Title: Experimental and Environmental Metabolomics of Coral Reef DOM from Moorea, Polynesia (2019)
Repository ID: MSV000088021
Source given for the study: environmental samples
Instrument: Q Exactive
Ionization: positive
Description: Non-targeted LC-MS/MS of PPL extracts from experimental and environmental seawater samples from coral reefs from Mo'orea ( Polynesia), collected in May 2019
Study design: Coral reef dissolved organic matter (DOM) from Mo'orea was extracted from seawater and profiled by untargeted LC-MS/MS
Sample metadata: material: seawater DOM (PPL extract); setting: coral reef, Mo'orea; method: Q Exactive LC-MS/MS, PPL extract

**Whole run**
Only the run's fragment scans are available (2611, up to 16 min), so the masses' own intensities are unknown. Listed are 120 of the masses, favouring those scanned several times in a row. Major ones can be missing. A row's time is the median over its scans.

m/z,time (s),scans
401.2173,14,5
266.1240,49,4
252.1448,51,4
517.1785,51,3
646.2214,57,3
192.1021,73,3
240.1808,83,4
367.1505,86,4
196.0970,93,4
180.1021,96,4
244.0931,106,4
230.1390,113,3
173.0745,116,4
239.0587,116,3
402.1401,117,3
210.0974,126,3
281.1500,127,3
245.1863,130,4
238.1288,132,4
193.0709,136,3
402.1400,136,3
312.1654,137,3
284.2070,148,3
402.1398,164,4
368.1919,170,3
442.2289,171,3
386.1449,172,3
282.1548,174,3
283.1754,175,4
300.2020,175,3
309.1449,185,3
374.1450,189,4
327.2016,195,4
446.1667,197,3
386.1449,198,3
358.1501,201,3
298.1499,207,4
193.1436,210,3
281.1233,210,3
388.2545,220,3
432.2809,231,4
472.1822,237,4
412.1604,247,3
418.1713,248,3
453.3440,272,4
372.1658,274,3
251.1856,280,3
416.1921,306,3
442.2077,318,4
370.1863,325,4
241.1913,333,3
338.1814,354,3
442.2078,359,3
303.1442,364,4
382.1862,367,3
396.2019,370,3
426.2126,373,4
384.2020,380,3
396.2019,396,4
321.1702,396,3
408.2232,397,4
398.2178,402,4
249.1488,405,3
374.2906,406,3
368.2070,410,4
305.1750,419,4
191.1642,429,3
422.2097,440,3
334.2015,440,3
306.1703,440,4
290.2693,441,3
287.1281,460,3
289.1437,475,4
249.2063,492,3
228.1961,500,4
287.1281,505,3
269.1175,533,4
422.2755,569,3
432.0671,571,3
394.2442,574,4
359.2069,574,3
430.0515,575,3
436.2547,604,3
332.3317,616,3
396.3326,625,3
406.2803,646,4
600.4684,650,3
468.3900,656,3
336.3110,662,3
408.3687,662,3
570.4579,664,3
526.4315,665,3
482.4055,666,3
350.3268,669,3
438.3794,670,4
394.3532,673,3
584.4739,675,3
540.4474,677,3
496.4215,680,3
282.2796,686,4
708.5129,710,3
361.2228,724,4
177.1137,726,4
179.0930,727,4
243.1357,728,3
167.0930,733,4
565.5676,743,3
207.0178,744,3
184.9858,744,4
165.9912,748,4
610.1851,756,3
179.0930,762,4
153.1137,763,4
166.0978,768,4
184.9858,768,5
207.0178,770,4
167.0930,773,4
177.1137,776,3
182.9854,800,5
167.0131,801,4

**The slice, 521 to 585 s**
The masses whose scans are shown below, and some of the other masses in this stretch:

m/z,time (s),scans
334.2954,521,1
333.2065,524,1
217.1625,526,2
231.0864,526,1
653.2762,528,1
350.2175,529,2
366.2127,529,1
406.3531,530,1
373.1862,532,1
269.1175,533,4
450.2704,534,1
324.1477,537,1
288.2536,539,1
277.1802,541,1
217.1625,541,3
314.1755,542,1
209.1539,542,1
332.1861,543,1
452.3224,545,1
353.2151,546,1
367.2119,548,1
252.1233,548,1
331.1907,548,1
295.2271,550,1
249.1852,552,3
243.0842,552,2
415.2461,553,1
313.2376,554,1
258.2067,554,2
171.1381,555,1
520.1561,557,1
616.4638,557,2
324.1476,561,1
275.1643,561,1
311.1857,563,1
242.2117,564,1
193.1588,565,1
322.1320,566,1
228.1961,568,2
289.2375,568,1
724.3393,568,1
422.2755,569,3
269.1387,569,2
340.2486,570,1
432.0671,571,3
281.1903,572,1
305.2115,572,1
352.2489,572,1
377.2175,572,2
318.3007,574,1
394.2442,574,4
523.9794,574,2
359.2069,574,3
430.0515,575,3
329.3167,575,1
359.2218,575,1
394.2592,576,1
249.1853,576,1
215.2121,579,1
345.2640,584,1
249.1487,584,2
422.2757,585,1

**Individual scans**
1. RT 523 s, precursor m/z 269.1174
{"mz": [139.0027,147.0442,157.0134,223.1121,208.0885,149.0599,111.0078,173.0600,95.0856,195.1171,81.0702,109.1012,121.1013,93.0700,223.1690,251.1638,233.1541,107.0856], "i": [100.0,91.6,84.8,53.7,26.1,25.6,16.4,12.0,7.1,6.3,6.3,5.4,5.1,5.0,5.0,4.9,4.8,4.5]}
Ion formula probably C17H17O3+. Possibly formed in the source.
Peaks:
223.1121 = C16H15O+ (loss of CH2O2)
208.0885 = C15H12O+•
195.1171 = C15H15+ (loss of C2H2O3)
173.0600 = C11H9O2+ (loss of C6H8O)
149.0599 = C9H9O2+
147.0442 = C9H7O2+
121.1013 = C9H13+
111.0078 = C5H3O3+
107.0856 = C8H11+
95.0856 = C7H11+
93.0700 = C7H9+
81.0702 = C6H9+

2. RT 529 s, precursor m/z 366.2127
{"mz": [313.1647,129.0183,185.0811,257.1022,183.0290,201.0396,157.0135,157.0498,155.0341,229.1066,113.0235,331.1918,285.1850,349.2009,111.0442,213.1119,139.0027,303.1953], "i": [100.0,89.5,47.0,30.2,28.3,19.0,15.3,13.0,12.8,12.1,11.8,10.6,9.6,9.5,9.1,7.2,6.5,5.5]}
C16H32NO8+; most likely C16H28O8 as [M+NH4]+. No structure assigned. Likely class: Carboxylic acids and derivatives.
Peaks:
313.1647 = C16H25O6+ (loss of 2 H2O + NH3)
201.0396 = C8H9O6+
185.0811 = C9H13O4+
183.0290 = C8H7O5+
157.0498 = C7H9O4+
157.0135 = C6H5O5+
155.0341 = C7H7O4+
129.0183 = C5H5O4+
113.0235 = C5H5O3+
111.0442 = C6H7O2+

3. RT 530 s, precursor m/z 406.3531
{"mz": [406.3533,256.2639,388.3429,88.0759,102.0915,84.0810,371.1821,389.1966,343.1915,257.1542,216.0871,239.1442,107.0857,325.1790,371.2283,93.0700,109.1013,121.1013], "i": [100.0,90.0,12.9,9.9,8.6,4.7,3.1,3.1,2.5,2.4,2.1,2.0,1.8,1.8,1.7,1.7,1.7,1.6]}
Composition C22H48NO5+; not identified further.
Peaks:
406.3533 = C22H48NO5+ precursor
388.3429 = C22H46NO4+ (loss of H2O)
256.2639 = C16H34NO+
102.0915 = C5H12NO+
88.0759 = C4H10NO+
84.0810 = C5H10N+

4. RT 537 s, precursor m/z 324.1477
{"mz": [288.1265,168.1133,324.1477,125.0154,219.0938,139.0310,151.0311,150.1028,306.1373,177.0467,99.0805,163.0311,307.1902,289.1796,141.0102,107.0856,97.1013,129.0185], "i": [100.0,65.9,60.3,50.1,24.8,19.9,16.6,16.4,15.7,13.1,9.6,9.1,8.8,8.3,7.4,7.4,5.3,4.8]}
C16H23ClN3O2+; most likely C16H22ClN3O2 as [M+H]+. No structure assigned. Likely class: Benzene and substituted derivatives.
Peaks:
324.1477 = C16H23ClN3O2+ precursor
306.1373 = C16H21ClN3O+ (loss of H2O)
288.1265 = C16H19ClN3+ (loss of 2 H2O)
219.0938 = C14H16Cl+
177.0467 = C11H10Cl+
168.1133 = C8H14N3O+
163.0311 = C10H8Cl+
151.0311 = C9H8Cl+
150.1028 = C8H12N3+
141.0102 = C7H6ClO+
139.0310 = C8H8Cl+
125.0154 = C7H6Cl+
107.0856 = C8H11+
99.0805 = C6H11O+
97.1013 = C7H13+

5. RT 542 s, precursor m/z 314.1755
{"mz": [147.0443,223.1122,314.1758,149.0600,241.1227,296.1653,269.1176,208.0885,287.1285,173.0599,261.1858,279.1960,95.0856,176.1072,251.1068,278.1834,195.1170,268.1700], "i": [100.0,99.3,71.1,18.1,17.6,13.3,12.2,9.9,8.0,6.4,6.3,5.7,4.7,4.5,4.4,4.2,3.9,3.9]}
Composition C19H24NO3+; not identified further.
Peaks:
314.1758 = C19H24NO3+ precursor
296.1653 = C19H22NO2+ (loss of H2O)
269.1176 = C17H17O3+ (loss of C2H7N)
251.1068 = C17H15O2+
241.1227 = C16H17O2+ (loss of C3H7NO)
223.1122 = C16H15O+ (loss of C3H9NO2)
176.1072 = C11H14NO+
173.0599 = C11H9O2+
149.0600 = C9H9O2+
147.0443 = C9H7O2+
95.0856 = C7H11+

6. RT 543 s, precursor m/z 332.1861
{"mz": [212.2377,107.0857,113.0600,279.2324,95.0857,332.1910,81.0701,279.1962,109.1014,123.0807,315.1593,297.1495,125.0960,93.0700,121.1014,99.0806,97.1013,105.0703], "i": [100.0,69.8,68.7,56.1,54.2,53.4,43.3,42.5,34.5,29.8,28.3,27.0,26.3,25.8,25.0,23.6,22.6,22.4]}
Precursor loses NH3 to 315.1593, H2O + NH3 to 297.1495. Fragments with one fitting formula: 125.0960 C8H13O+, 123.0807 C8H11O+, 121.1014 C9H13+, 113.0600 C6H9O2+, 109.1014 C8H13+, 107.0857 C8H11+, 105.0703 C8H9+, 99.0806 C6H11O+, 97.1013 C7H13+, 95.0857 C7H11+, 93.0700 C7H9+, 81.0701 C6H9+.

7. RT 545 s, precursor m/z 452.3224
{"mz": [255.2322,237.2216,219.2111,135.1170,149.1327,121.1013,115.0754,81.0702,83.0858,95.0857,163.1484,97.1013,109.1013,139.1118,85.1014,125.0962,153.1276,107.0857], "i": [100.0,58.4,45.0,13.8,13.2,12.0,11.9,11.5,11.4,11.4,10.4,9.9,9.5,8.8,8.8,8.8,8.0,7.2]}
C22H46NO8+; most likely C22H42O8 as [M+NH4]+. No structure assigned. Likely class: Fatty Acyls.
Peaks:
255.2322 = C16H31O2+
237.2216 = C16H29O+
219.2111 = C16H27+
163.1484 = C12H19+
153.1276 = C10H17O+
149.1327 = C11H17+
139.1118 = C9H15O+
135.1170 = C10H15+
125.0962 = C8H13O+
121.1013 = C9H13+
115.0754 = C6H11O2+
109.1013 = C8H13+
107.0857 = C8H11+
97.1013 = C7H13+
95.0857 = C7H11+
85.1014 = C6H13+
83.0858 = C6H11+
81.0702 = C6H9+

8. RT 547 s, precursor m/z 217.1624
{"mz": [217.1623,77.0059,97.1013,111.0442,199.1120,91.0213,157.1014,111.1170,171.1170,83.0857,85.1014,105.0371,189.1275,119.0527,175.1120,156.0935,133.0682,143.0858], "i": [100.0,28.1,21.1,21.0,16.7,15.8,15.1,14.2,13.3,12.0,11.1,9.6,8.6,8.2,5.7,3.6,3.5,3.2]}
Ion formula probably C12H25OS+.
Peaks:
217.1623 = C12H25OS+ precursor
133.0682 = C6H13OS+ (loss of C6H12)
119.0527 = C5H11OS+ (loss of C7H14)
111.1170 = C8H15+
105.0371 = C4H9OS+
97.1013 = C7H13+
91.0213 = C3H7OS+
85.1014 = C6H13+
83.0857 = C6H11+
77.0059 = C2H5OS+

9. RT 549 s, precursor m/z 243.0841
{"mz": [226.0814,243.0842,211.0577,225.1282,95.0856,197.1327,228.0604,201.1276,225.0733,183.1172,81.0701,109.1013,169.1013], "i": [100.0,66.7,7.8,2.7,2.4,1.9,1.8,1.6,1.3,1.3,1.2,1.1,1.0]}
C15H15OS+; most likely C15H14OS as [M+H]+. No structure assigned.
Peaks:
243.0842 = C15H15OS+ precursor
226.0814 = C15H14S+•
211.0577 = C14H11S+ (loss of CH4O)
Candidates for C15H14OS [M+H]+, with the chance of each:
9,9-dimethylthioxanthene 10-oxide, CC1(C)c2ccccc2S(=O)c2ccccc21 10%
2,7-dimethyl-9H-thioxanthene 10-oxide, Cc1ccc2c(c1)Cc1cc(C)ccc1S2=O 7%
2-ethyl-8-methyldibenzothiophene 5-oxide, CCc1ccc2c(c1)-c1cc(C)ccc1S2=O 4%
1,2-dimethyl-9H-thioxanthene 10-oxide, Cc1ccc2c(c1C)Cc1ccccc1S2=O 4%
not listed 75%

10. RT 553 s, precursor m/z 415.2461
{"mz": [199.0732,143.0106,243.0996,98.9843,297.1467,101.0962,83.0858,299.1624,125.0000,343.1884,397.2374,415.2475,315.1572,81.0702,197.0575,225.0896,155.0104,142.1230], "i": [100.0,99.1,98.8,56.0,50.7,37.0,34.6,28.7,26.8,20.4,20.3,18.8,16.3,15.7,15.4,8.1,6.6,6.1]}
Level 3: C18H39O8P | [M+H]+ | CCCCOCCOP(=O)(OCCOCCCC)OCCOCCC(C)O or isomer.
Peaks:
415.2475 = C18H40O8P+ precursor
343.1884 = C14H32O7P+ (loss of C4H8O)
315.1572 = C12H28O7P+
299.1624 = C12H28O6P+
297.1467 = C12H26O6P+
243.0996 = C8H20O6P+
225.0896 = C8H18O5P+
199.0732 = C6H16O5P+
197.0575 = C6H14O5P+
155.0104 = C3H8O5P+
143.0106 = C2H8O5P+
125.0000 = C2H6O4P+
101.0962 = C6H13O+
98.9843 = H4O4P+
83.0858 = C6H11+
81.0702 = C6H9+

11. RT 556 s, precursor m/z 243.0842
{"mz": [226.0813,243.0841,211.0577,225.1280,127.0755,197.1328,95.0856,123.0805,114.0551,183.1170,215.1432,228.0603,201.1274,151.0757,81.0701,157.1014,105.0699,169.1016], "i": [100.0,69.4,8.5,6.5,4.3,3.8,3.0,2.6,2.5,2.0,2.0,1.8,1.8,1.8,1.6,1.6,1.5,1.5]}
C15H15OS+; most likely C15H14OS as [M+H]+. No structure assigned.
Peaks:
243.0841 = C15H15OS+ precursor
226.0813 = C15H14S+•
211.0577 = C14H11S+ (loss of CH4O)
Candidates for C15H14OS [M+H]+, with the chance of each:
9,9-dimethylthioxanthene 10-oxide, CC1(C)c2ccccc2S(=O)c2ccccc21 10%
2,7-dimethyl-9H-thioxanthene 10-oxide, Cc1ccc2c(c1)Cc1cc(C)ccc1S2=O 7%
2-ethyl-8-methyldibenzothiophene 5-oxide, CCc1ccc2c(c1)-c1cc(C)ccc1S2=O 4%
1,2-dimethyl-9H-thioxanthene 10-oxide, Cc1ccc2c(c1C)Cc1ccccc1S2=O 4%
not listed 75%

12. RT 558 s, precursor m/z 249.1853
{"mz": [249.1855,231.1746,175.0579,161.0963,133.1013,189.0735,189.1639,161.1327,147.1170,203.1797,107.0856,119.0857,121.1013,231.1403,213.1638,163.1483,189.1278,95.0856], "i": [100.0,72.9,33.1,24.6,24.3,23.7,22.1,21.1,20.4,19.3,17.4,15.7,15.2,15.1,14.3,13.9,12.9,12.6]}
C16H25O2+; most likely C16H24O2 as [M+H]+. No structure assigned.
Peaks:
249.1855 = C16H25O2+ precursor
231.1746 = C16H23O+ (loss of H2O)
213.1638 = C16H21+ (loss of 2 H2O)
203.1797 = C15H23+ (loss of CH2O2)
189.1639 = C14H21+ (loss of C2H4O2)
189.1278 = C13H17O+ (loss of C3H8O)
163.1483 = C12H19+ (loss of C4H6O2)
161.1327 = C12H17+ (loss of C4H8O2)
161.0963 = C11H13O+ (loss of C5H12O)
147.1170 = C11H15+
133.1013 = C10H13+
121.1013 = C9H13+
119.0857 = C9H11+
107.0856 = C8H11+
95.0856 = C7H11+

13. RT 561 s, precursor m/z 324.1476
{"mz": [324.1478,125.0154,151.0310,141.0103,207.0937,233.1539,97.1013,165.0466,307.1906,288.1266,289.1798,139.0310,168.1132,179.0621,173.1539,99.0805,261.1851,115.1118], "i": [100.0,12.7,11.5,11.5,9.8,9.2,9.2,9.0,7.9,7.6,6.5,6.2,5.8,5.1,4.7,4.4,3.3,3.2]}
C16H23ClN3O2+; most likely C16H22ClN3O2 as [M+H]+. No structure assigned.
Peaks:
324.1478 = C16H23ClN3O2+ precursor
289.1798 = C16H23N3O2+•
288.1266 = C16H19ClN3+ (loss of 2 H2O)
233.1539 = C15H21O2+ (loss of CH2ClN3)
207.0937 = C13H16Cl+
179.0621 = C11H12Cl+
173.1539 = C10H21O2+
168.1132 = C8H14N3O+
165.0466 = C10H10Cl+
151.0310 = C9H8Cl+
141.0103 = C7H6ClO+
139.0310 = C8H8Cl+
125.0154 = C7H6Cl+
115.1118 = C7H15O+
99.0805 = C6H11O+
97.1013 = C7H13+
Candidates for C16H22ClN3O2 [M+H]+, with the chance of each:
CC(C)(CO)C(O)(CCc1ccc(Cl)cc1)Cn1cncn1 19%
not listed 81%

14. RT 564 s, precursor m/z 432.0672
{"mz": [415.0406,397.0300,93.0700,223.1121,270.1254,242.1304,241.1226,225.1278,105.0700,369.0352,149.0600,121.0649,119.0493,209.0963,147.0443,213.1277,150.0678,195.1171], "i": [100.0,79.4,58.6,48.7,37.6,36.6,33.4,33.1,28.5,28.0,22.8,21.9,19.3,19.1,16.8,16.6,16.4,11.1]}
Ion formula probably C18H19BrN5O3+.
Peaks:
415.0406 = C18H16BrN4O3+ (loss of NH3)
397.0300 = C18H14BrN4O2+ (loss of H2O + NH3)
369.0352 = C17H14BrN4O+ (loss of CH5NO2)
213.1277 = C15H17O+
209.0963 = C15H13O+
195.1171 = C15H15+
150.0678 = C9H10O2+•
149.0600 = C9H9O2+
147.0443 = C9H7O2+
121.0649 = C8H9O+
119.0493 = C8H7O+
105.0700 = C8H9+
93.0700 = C7H9+

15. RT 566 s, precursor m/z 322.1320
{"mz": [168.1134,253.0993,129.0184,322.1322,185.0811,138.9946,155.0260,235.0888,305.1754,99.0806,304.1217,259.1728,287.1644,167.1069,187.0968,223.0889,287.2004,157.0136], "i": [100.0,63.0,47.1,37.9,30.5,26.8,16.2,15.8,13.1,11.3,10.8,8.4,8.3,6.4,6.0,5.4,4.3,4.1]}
C16H21ClN3O2+; most likely C16H20ClN3O2 as [M+H]+. No structure assigned.
Peaks:
322.1322 = C16H21ClN3O2+ precursor
304.1217 = C16H19ClN3O+ (loss of H2O)
253.0993 = C14H18ClO2+ (loss of C2H3N3)
235.0888 = C14H16ClO+ (loss of C2H5N3O)
223.0889 = C13H16ClO+ (loss of C3H5N3O)
168.1134 = C8H14N3O+
167.1069 = C10H15O2+
155.0260 = C8H8ClO+
138.9946 = C7H4ClO+
99.0806 = C6H11O+

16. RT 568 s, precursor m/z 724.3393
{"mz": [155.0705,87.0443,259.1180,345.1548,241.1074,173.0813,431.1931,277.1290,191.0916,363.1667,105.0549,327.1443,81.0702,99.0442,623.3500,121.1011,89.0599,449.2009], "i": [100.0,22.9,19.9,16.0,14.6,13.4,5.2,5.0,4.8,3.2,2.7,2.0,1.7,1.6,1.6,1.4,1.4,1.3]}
C32H54NO17+; most likely C32H50O17 as [M+NH4]+. No structure assigned. Likely class: Carboxylic acids and derivatives.
Peaks:
431.1931 = C20H31O10+
345.1548 = C16H25O8+
277.1290 = C12H21O7+
259.1180 = C12H19O6+
241.1074 = C12H17O5+
191.0916 = C8H15O5+
173.0813 = C8H13O4+
155.0705 = C8H11O3+
87.0443 = C4H7O2+
Candidates for C32H50O17 [M+NH4]+, with the chance of each:
CC(O)CC(=O)OC(C)CC(=O)OC(C)CC(=O)OC(C)CC(=O)OC(C)CC(=O)OC(C)CC(=O)OC(C)CC(=O)OC(C)CC(=O)O (in silico) 24%
not listed 76%

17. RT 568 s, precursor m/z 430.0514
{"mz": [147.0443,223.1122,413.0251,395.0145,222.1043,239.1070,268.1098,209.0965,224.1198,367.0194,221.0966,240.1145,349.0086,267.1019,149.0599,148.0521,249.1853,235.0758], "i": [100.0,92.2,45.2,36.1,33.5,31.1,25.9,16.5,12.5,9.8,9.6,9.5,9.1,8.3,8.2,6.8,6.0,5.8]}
Precursor loses NH3 to 413.0251, H2O + NH3 to 395.0145.

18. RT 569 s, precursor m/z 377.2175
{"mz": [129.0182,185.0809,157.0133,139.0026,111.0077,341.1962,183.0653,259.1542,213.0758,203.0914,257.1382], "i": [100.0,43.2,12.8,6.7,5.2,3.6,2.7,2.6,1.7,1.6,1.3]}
C18H33O8+; most likely C18H32O8 as [M+H]+. No structure assigned. Likely class: Carboxylic acids and derivatives.
Peaks:
185.0809 = C9H13O4+
157.0133 = C6H5O5+
129.0182 = C5H5O4+
111.0077 = C5H3O3+

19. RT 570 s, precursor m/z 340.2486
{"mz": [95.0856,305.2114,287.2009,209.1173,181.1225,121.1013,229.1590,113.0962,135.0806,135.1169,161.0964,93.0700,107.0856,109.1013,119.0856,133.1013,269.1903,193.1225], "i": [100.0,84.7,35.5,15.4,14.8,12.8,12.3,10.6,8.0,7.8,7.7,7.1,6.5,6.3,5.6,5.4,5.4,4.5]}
Composition C19H34NO4+; not identified further.
Peaks:
305.2114 = C19H29O3+ (loss of H2O + NH3)
287.2009 = C19H27O2+ (loss of 2 H2O + NH3)
269.1903 = C19H25O+
229.1590 = C16H21O+
209.1173 = C12H17O3+
193.1225 = C12H17O2+
181.1225 = C11H17O2+
161.0964 = C11H13O+
135.1169 = C10H15+
135.0806 = C9H11O+
133.1013 = C10H13+
121.1013 = C9H13+
119.0856 = C9H11+
113.0962 = C7H13O+
109.1013 = C8H13+
107.0856 = C8H11+
95.0856 = C7H11+
93.0700 = C7H9+

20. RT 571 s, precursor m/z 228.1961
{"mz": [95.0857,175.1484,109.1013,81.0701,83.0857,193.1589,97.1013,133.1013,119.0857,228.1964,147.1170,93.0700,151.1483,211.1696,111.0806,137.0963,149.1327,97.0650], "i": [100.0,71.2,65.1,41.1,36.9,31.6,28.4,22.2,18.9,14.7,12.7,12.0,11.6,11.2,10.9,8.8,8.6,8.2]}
Composition C13H26NO2+; not identified further. Likely class: Fatty Acyls.
Peaks:
228.1964 = C13H26NO2+ precursor
211.1696 = C13H23O2+ (loss of NH3)
193.1589 = C13H21O+ (loss of H2O + NH3)
175.1484 = C13H19+ (loss of 2 H2O + NH3)
151.1483 = C11H19+ (loss of C2H7NO2)
149.1327 = C11H17+
147.1170 = C11H15+
133.1013 = C10H13+
119.0857 = C9H11+
111.0806 = C7H11O+
109.1013 = C8H13+
97.1013 = C7H13+
97.0650 = C6H9O+
95.0857 = C7H11+
93.0700 = C7H9+
83.0857 = C6H11+
81.0701 = C6H9+

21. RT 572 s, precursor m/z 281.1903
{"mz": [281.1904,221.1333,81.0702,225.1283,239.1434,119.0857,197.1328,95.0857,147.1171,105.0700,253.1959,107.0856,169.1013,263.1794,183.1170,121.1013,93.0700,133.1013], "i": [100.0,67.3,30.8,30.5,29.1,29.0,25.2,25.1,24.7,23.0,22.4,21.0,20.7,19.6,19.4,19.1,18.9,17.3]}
Composition C20H25O+; not identified further.
Peaks:
281.1904 = C20H25O+ precursor
263.1794 = C20H23+ (loss of H2O)
253.1959 = C19H25+ (loss of CO)
239.1434 = C17H19O+ (loss of C3H6)
225.1283 = C16H17O+ (loss of C4H8)
221.1333 = C17H17+ (loss of C3H8O)
197.1328 = C15H17+ (loss of C5H8O)
183.1170 = C14H15+ (loss of C6H10O)
169.1013 = C13H13+
147.1171 = C11H15+
133.1013 = C10H13+
121.1013 = C9H13+
119.0857 = C9H11+
107.0856 = C8H11+
105.0700 = C8H9+
95.0857 = C7H11+
93.0700 = C7H9+
81.0702 = C6H9+

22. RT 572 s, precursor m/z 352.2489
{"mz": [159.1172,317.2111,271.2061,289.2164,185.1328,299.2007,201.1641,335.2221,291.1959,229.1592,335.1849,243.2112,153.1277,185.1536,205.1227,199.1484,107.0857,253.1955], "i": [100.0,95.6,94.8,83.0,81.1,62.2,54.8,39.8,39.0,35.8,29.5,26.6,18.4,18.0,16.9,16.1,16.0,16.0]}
C20H34NO4+; most likely C20H30O4 as [M+NH4]+. No structure assigned.
Peaks:
335.2221 = C20H31O4+ (loss of NH3)
317.2111 = C20H29O3+ (loss of H2O + NH3)
299.2007 = C20H27O2+ (loss of 2 H2O + NH3)
291.1959 = C18H27O3+ (loss of C2H7NO)
289.2164 = C19H29O2+ (loss of CH5NO2)
271.2061 = C19H27O+
253.1955 = C19H25+
243.2112 = C18H27+
205.1227 = C13H17O2+
201.1641 = C15H21+
185.1536 = C11H21O2+
185.1328 = C14H17+
159.1172 = C12H15+
153.1277 = C10H17O+
107.0857 = C8H11+

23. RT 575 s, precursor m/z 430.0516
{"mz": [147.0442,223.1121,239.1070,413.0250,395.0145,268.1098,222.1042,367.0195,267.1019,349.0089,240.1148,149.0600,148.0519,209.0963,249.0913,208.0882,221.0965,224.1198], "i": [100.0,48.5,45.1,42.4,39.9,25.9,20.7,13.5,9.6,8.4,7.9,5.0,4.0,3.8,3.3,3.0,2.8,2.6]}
Formula candidates: C21H17ClNO5S+ 0.13. Precursor loses NH3 to 413.0250, H2O + NH3 to 395.0145.

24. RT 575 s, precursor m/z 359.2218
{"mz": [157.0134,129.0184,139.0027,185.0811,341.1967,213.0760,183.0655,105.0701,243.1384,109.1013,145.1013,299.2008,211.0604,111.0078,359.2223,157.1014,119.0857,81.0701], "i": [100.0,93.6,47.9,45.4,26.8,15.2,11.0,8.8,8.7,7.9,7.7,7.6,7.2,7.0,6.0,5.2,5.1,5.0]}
Composition C22H31O4+; not identified further.
Peaks:
359.2223 = C22H31O4+ precursor
299.2008 = C20H27O2+ (loss of C2H4O2)
243.1384 = C16H19O2+
185.0811 = C9H13O4+
183.0655 = C9H11O4+
157.1014 = C12H13+
145.1013 = C11H13+
129.0184 = C5H5O4+
119.0857 = C9H11+
111.0078 = C5H3O3+
109.1013 = C8H13+
105.0701 = C8H9+
81.0701 = C6H9+

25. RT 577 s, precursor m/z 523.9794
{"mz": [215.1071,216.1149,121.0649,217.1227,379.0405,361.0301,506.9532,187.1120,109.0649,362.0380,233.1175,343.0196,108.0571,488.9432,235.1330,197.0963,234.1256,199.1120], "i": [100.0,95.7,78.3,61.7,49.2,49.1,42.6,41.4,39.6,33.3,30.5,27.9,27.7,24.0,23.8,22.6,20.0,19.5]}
Formula candidates: C16H19BrN3O8S2+ 0.68. If C16H19BrN3O8S2+: assigned ions: 506.9532 C16H16BrN2O8S2+, 488.9432 C16H14BrN2O7S2+, 362.0380 C13H16NO7S2+, 235.1330 C14H19O3+, 233.1175 C14H17O3+, 217.1227 C14H17O2+, 215.1071 C14H15O2+, 199.1120 C14H15O+, 187.1120 C13H15O+, 121.0649 C8H9O+, 109.0649 C7H9O+. Precursor loses NH3 to 506.9532, H2O + NH3 to 488.9432.

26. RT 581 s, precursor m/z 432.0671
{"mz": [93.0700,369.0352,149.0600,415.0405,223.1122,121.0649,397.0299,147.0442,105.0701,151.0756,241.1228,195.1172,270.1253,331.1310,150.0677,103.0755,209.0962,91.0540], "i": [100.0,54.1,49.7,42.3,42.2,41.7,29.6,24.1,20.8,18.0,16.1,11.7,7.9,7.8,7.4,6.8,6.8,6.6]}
Ion formula probably C18H19BrN5O3+.
Peaks:
415.0405 = C18H16BrN4O3+ (loss of NH3)
397.0299 = C18H14BrN4O2+ (loss of H2O + NH3)
369.0352 = C17H14BrN4O+ (loss of CH5NO2)
209.0962 = C15H13O+
195.1172 = C15H15+
151.0756 = C9H11O2+
149.0600 = C9H9O2+
147.0442 = C9H7O2+
121.0649 = C8H9O+
105.0701 = C8H9+
103.0755 = C5H11O2+
93.0700 = C7H9+
91.0540 = C7H7+

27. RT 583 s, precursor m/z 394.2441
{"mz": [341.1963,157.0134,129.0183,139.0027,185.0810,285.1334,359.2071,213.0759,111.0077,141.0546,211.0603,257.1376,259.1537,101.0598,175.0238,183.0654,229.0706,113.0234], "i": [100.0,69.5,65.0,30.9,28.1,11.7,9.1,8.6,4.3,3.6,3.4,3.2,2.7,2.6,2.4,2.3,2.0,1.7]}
This mass peaks at the same time as that of scan 18, and the two masses fit one molecule, C18H32O8, as [M+H]+ there and [M+NH4]+ here. So this ion is probably C18H36NO8+.
Peaks:
359.2071 = C18H31O7+ (loss of H2O + NH3)
341.1963 = C18H29O6+ (loss of 2 H2O + NH3)
213.0759 = C10H13O5+
185.0810 = C9H13O4+
157.0134 = C6H5O5+
129.0183 = C5H5O4+
111.0077 = C5H3O3+

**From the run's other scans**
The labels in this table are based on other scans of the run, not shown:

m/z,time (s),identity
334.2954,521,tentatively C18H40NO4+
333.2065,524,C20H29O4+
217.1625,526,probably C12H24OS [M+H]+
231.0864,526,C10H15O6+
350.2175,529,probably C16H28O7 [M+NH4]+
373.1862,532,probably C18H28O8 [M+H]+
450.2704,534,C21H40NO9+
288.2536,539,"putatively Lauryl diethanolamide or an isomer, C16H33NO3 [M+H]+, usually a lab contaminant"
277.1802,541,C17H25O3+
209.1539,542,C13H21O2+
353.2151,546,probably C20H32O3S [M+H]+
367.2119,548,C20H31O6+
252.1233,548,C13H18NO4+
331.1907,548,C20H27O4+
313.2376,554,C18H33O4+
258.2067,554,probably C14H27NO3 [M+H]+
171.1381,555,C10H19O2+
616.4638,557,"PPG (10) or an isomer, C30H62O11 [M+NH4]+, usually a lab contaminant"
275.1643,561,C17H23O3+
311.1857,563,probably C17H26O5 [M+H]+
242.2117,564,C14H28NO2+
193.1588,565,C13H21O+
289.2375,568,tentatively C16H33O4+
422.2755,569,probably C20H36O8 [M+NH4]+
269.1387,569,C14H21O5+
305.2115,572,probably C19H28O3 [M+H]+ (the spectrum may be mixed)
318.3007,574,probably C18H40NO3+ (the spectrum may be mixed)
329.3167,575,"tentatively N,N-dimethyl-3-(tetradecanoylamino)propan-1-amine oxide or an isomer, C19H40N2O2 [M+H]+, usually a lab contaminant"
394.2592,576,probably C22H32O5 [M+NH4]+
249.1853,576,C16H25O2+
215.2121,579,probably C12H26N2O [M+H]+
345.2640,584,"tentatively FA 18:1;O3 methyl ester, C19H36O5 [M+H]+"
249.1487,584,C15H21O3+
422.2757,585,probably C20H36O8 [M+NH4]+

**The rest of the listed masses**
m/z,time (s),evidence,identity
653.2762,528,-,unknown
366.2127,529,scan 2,probably C16H28O8 [M+NH4]+
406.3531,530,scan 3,C22H48NO5+
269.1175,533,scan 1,tentatively C17H17O3+
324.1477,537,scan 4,probably C16H22ClN3O2 [M+H]+
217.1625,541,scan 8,tentatively C12H25OS+
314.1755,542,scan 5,C19H24NO3+
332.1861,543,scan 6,unknown
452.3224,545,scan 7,probably C22H42O8 [M+NH4]+
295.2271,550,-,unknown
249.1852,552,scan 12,probably C16H24O2 [M+H]+
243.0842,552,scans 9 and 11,probably C15H14OS [M+H]+
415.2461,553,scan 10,"tentatively CCCCOCCOP(=O)(OCCOCCCC)OCCOCCC(C)O or an isomer, C18H39O8P [M+H]+, usually a lab contaminant"
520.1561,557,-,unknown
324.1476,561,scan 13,probably C16H22ClN3O2 [M+H]+
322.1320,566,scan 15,probably C16H20ClN3O2 [M+H]+
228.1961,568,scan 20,C13H26NO2+
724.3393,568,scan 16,probably C32H50O17 [M+NH4]+
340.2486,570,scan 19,C19H34NO4+
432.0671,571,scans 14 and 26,tentatively C18H19BrN5O3+
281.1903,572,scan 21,C20H25O+
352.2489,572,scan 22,probably C20H30O4 [M+NH4]+
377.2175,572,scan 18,probably C18H32O8 [M+H]+
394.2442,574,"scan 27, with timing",probably [M+NH4]+ of the molecule that gives 377.2175 (C18H32O8)
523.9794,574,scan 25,unknown
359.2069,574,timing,probably [M+H-H2O]+ of the molecule that gives 377.2175 (C18H32O8)
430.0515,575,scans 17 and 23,unknown
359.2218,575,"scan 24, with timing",probably [M+H-H2O]+ of the molecule that gives 394.2592 (C22H32O5)

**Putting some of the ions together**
- At 572 s, 3 masses probably come from one molecule, C18H32O8: 377.2175 [M+H]+, 394.2442 [M+NH4]+ and 359.2069 [M+H-H2O]+.
- At 576 s, 2 masses probably come from one molecule, C22H32O5: 394.2592 [M+NH4]+ and 359.2218 [M+H-H2O]+.